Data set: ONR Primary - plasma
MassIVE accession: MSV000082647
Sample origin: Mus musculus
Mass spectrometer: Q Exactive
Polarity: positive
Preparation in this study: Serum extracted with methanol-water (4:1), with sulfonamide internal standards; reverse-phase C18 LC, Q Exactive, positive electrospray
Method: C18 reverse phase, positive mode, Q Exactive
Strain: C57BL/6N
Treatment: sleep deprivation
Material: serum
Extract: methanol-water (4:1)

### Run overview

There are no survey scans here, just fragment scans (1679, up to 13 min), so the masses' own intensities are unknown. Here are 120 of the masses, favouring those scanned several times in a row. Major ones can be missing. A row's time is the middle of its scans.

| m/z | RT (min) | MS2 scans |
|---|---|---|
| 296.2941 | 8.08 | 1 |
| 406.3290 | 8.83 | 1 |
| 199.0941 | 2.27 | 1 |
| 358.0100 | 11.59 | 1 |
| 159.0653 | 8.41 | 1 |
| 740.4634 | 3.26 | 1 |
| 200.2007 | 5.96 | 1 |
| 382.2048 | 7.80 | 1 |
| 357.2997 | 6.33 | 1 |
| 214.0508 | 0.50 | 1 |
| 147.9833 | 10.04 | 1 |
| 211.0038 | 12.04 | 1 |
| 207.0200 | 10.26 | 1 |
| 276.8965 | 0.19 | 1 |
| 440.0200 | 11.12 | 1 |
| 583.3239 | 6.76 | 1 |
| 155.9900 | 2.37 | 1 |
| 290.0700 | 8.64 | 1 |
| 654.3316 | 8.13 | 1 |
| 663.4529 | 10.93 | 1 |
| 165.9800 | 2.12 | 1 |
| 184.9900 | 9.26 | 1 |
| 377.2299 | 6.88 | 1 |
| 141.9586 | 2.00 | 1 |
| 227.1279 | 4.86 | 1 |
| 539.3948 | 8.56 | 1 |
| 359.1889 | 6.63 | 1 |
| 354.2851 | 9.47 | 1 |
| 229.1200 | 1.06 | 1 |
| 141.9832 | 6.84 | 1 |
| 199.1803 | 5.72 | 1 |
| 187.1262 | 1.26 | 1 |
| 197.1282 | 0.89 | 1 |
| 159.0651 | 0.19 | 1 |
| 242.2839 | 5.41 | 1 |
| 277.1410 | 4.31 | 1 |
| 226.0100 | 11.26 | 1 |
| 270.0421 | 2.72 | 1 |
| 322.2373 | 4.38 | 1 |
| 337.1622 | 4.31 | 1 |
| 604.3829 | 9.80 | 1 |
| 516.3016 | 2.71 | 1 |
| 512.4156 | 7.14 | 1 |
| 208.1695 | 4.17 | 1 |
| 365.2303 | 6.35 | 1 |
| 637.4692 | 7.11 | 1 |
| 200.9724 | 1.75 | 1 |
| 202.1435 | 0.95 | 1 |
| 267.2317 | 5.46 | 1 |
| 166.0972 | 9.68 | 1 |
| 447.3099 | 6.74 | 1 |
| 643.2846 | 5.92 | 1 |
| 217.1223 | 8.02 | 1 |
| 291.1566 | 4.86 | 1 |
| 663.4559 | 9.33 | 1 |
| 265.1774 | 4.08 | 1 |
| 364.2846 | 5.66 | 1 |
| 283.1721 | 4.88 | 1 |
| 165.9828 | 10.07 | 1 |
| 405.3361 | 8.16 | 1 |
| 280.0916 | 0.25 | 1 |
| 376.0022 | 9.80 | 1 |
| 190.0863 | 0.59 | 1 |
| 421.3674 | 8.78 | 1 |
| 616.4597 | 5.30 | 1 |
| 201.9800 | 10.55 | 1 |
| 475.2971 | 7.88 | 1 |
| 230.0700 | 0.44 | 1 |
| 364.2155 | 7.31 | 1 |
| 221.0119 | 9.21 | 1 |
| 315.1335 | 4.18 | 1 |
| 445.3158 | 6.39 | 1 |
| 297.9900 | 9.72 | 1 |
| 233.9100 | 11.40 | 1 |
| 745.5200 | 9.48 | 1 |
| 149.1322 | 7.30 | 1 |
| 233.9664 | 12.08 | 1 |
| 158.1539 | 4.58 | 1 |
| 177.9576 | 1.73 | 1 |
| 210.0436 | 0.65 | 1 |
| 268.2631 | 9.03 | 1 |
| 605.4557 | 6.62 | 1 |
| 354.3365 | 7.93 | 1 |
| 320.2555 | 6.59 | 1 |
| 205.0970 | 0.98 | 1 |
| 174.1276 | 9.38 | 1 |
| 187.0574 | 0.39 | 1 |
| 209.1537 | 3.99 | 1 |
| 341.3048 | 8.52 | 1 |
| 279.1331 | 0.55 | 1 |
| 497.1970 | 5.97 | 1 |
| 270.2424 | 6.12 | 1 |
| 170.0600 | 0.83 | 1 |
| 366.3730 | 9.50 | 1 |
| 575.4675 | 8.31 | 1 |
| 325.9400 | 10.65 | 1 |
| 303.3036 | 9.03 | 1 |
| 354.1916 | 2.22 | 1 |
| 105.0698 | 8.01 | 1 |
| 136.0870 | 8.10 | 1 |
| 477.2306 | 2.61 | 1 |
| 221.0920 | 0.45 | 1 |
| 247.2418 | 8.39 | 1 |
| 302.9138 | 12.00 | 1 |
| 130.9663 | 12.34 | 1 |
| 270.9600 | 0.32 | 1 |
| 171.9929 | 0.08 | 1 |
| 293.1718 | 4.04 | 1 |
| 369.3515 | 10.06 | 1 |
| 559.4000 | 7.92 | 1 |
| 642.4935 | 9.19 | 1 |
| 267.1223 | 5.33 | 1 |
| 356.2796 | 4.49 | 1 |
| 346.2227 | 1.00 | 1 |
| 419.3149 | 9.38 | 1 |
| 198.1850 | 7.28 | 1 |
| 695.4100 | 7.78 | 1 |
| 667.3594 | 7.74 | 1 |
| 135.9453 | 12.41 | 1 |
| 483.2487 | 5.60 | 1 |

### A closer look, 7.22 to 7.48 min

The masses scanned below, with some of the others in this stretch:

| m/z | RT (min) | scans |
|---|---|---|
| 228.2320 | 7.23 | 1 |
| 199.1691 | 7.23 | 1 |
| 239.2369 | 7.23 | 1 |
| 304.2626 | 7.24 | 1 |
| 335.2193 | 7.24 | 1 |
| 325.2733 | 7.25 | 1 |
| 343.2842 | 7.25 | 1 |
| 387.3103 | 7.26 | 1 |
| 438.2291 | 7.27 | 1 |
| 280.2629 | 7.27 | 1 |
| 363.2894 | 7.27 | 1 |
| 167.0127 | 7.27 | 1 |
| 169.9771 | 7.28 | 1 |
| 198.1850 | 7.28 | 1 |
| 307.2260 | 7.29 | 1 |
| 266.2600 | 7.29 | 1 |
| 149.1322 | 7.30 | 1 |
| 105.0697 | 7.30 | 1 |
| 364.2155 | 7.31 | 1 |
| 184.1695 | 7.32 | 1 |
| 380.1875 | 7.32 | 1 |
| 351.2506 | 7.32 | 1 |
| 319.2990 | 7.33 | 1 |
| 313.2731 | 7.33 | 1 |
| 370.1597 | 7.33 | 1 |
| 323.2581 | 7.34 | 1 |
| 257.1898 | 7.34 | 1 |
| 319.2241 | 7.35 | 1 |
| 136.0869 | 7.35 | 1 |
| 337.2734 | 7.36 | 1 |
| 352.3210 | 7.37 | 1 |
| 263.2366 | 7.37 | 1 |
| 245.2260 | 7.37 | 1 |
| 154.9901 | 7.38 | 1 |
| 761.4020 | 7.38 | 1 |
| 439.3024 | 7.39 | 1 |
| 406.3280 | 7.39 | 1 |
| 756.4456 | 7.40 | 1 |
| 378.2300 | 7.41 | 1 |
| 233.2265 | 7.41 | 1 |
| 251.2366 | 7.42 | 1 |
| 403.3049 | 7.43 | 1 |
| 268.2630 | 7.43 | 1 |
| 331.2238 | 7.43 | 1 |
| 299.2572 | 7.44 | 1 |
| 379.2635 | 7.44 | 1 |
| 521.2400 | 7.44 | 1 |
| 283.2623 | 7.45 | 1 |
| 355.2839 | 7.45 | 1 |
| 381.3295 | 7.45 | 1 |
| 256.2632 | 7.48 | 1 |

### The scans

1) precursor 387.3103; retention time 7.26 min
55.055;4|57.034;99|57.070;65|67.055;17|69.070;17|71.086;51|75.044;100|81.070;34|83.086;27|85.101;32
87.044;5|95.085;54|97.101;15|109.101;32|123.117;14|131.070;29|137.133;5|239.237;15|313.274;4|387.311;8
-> Likely formula C22H42O5 ([M+H]+, ion C22H43O5+). Class: Glycerolipids.

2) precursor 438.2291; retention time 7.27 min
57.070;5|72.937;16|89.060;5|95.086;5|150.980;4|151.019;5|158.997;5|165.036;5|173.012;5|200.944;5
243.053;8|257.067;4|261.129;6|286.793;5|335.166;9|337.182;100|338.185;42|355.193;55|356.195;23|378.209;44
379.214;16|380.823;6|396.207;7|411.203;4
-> Mass differences fit C2H4O2 to 378.209. By mass alone: 57.070 C4H9+. No formula scored well. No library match.

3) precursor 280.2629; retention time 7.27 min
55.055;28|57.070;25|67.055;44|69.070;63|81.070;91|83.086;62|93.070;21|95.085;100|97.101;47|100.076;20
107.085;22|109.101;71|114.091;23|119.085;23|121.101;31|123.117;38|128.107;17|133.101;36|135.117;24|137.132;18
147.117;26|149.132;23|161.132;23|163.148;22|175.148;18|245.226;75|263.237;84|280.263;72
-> Mass differences fit NH3 to 263.237, H2O + NH3 to 245.226. The ion is C18H34NO+. Class: Fatty Acyls.

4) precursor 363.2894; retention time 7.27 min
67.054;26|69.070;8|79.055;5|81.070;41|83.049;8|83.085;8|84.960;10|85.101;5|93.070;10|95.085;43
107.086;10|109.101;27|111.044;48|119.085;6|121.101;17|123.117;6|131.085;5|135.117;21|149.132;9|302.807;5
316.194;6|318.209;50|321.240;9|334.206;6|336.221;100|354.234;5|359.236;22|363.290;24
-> The ion is C23H39O3+. This scan alone may not settle the call.

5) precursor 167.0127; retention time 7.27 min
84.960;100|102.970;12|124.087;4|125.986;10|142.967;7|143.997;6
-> Reads as inorganic or metal-containing ion.

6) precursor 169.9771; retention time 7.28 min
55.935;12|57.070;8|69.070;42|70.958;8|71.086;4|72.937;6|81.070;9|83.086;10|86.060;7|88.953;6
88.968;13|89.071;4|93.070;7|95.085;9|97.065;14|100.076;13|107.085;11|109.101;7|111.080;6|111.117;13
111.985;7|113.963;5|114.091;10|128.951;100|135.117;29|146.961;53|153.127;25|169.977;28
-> Likely iron adduct ion: FeC4H6N2O2+.

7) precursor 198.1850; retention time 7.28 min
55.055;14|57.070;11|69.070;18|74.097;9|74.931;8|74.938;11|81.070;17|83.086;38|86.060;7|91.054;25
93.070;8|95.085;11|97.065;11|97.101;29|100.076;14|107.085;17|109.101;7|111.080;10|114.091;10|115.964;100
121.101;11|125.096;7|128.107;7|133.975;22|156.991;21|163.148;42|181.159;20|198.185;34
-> Mass differences fit NH3 to 181.159, H2O + NH3 to 163.148. The ion is C12H24NO+.

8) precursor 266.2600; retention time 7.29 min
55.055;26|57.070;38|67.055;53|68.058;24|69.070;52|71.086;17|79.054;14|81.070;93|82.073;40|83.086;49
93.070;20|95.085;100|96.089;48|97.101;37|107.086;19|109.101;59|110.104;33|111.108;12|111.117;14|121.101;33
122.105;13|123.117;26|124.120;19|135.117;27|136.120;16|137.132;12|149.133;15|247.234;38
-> By mass alone: 109.101 C8H13+, 95.085 C7H11+, 81.070 C6H9+, 69.070 C5H9+, 67.055 C5H7+. No formula scored well. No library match.

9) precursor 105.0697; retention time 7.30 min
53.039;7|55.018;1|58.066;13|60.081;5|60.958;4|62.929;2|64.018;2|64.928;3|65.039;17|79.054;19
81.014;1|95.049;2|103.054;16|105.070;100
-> The ion is C8H9+.

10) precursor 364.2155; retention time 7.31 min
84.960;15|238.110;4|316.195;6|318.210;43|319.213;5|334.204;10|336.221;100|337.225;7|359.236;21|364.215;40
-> Mass differences fit CO to 336.221, CH2O2 to 318.210. Tentative formulas, best first: C17H34NO5S+, score 0.64. The first would be C17H33NO5S as [M+H]+. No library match.

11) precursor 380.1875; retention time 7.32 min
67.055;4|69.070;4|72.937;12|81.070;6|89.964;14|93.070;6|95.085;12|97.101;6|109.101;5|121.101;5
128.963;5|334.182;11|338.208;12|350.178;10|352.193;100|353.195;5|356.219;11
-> Mass differences fit CO to 352.193, CH2O2 to 334.182. By mass alone: 97.101 C7H13+, 95.085 C7H11+, 93.070 C7H9+, 81.070 C6H9+. No formula scored well. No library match.

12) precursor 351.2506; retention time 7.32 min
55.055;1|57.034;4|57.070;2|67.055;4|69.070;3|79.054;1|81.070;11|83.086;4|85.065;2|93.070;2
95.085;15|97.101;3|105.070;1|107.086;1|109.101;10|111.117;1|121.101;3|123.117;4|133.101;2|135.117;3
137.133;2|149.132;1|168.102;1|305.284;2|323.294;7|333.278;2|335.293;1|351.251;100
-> Ion formula probably C19H36NaO4+.

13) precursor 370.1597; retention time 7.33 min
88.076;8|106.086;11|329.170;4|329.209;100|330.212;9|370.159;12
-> By mass alone: 106.086 C4H12NO2+, 88.076 C4H10NO+. No formula scored well. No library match.

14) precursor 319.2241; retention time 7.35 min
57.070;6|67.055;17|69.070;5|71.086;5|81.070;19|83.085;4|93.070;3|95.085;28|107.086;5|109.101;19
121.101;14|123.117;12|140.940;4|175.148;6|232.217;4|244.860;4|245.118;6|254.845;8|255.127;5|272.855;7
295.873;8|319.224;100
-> Likely formula C18H32O3 ([M+Na]+, ion C18H32NaO3+). Another ion of the same compound would help confirm this.

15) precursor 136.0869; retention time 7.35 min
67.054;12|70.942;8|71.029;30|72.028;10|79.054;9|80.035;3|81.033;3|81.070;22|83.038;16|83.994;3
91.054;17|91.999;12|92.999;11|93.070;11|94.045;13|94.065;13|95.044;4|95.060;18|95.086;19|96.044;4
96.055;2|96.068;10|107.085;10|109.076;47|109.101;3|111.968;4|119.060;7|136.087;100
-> Mass differences fit NH3 to 119.060, HCN to 109.076. The ion is C7H10N3+.

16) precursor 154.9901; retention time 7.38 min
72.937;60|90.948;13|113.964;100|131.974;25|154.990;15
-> Reads as inorganic or metal-containing ion.

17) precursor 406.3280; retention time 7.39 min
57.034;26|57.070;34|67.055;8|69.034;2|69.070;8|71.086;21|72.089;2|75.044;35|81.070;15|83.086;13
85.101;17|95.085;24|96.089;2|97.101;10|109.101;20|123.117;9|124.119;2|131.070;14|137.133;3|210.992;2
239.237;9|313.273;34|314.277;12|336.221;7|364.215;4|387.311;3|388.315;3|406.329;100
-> By mass alone: 95.085 C7H11+, 75.044 C3H7O2+, 71.086 C5H11+, 57.070 C4H9+, 57.034 C3H5O+. Tentative formulas, best first: C20H44N3O5+, score 0.09. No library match.

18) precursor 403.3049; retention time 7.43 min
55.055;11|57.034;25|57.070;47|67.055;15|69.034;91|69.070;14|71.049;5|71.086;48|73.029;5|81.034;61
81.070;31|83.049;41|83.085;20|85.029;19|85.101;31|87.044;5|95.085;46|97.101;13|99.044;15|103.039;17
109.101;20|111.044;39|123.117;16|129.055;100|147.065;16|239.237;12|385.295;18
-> Mass differences fit H2O to 385.295. [M+H]+ of C22H42O6; a weak lead is Span 40, CCCCCCCCCCCCCCCC(=O)OCC(O)C1OCC(O)C1O or something close to it.

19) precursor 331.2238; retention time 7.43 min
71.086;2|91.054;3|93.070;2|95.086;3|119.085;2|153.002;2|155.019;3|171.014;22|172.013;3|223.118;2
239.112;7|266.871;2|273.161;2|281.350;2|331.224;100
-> Ion formula probably C19H32NaO3+. Another ion of the same compound would help confirm this.

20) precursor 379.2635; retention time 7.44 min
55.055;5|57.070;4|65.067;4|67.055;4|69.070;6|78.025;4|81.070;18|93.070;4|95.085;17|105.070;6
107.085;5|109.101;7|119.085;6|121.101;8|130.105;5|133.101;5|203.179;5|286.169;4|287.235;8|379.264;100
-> Ion formula probably C26H35O2+.

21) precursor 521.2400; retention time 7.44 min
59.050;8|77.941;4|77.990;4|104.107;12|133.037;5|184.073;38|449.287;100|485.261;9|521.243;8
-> By mass alone: 104.107 C5H14NO+, 59.050 C3H7O+. No formula scored well. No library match.

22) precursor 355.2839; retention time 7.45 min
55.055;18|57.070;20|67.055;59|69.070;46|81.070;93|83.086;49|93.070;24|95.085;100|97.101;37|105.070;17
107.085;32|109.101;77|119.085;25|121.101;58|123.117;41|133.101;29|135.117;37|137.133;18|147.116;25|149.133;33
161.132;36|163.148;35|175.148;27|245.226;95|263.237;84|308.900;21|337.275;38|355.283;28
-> Mass differences fit H2O to 337.275. Likely formula C21H38O4 ([M+H]+, ion C21H39O4+).

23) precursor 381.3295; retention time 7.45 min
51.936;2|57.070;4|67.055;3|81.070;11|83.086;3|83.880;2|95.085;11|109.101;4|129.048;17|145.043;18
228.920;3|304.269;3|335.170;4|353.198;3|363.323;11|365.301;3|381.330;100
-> By mass alone: 109.101 C8H13+, 95.085 C7H11+, 81.070 C6H9+, 67.055 C5H7+, 57.070 C4H9+. No formula scored well. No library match.

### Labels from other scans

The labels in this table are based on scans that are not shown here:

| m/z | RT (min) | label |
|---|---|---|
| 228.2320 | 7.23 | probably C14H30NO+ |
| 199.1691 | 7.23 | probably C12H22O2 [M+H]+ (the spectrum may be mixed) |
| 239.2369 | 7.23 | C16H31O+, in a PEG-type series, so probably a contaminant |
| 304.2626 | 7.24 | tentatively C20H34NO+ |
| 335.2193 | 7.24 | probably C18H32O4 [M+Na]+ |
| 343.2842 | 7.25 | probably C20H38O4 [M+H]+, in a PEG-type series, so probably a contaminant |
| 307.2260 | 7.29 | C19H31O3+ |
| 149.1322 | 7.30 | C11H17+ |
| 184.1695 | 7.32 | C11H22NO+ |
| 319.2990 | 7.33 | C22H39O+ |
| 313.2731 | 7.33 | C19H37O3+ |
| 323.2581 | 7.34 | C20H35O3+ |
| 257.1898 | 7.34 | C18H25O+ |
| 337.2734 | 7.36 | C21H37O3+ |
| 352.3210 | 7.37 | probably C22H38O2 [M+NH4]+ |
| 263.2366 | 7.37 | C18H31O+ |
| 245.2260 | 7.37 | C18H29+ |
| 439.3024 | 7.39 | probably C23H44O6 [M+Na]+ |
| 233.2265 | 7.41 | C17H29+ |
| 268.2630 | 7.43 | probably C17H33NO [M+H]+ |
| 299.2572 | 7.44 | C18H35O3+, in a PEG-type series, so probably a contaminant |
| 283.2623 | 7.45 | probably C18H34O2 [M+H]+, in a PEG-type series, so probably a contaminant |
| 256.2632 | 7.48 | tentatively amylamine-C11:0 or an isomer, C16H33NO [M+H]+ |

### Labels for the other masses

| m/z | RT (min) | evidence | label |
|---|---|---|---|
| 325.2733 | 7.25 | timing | probably [M+H-H2O]+ of the molecule that gives 343.2842 (C20H38O4), in a PEG-type series, so probably a contaminant |
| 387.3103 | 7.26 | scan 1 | probably C22H42O5 [M+H]+, in a PEG-type series, so probably a contaminant |
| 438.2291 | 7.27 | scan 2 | unknown |
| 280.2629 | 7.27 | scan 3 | C18H34NO+ |
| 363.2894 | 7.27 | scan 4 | probably C23H39O3+ |
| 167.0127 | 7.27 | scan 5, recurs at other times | probably an inorganic or metal-containing ion (perhaps background, or a peak's tail) |
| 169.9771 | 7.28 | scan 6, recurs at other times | probably an iron adduct ion (perhaps background, or a peak's tail) |
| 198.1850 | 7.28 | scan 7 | C12H24NO+ |
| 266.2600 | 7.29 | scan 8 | unknown |
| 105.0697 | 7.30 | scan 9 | probably C8H9+ |
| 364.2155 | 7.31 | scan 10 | unknown |
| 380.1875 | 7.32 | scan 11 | unknown |
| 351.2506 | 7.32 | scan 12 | tentatively C19H36NaO4+ |
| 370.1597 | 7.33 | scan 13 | unknown |
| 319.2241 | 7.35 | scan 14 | probably C18H32O3 [M+Na]+ |
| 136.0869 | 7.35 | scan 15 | probably C7H10N3+ |
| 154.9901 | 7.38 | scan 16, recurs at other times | probably an inorganic or metal-containing ion (perhaps background, or a peak's tail) |
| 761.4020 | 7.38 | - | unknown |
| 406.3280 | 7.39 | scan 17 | unknown |
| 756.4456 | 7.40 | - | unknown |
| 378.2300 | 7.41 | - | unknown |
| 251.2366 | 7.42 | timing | probably [M+H-NH3]+ of the molecule that gives 268.2630 (C17H33NO) |
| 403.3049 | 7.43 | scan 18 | tentatively Span 40 or an isomer, C22H42O6 [M+H]+, usually a lab contaminant |
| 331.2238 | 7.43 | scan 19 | tentatively C19H32NaO3+ |
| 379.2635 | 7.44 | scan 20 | tentatively C26H35O2+ |
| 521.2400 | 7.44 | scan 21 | unknown |
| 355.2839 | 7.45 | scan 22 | probably C21H38O4 [M+H]+ |
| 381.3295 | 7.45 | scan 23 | unknown |

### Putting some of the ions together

- At 7.25 min, 2 masses probably come from one molecule, C20H38O4, in a PEG-type series, so probably a contaminant: 343.2842 [M+H]+ and 325.2733 [M+H-H2O]+.
- At 7.43 min, 2 masses probably come from one molecule, C17H33NO: 268.2630 [M+H]+ and 251.2366 [M+H-NH3]+.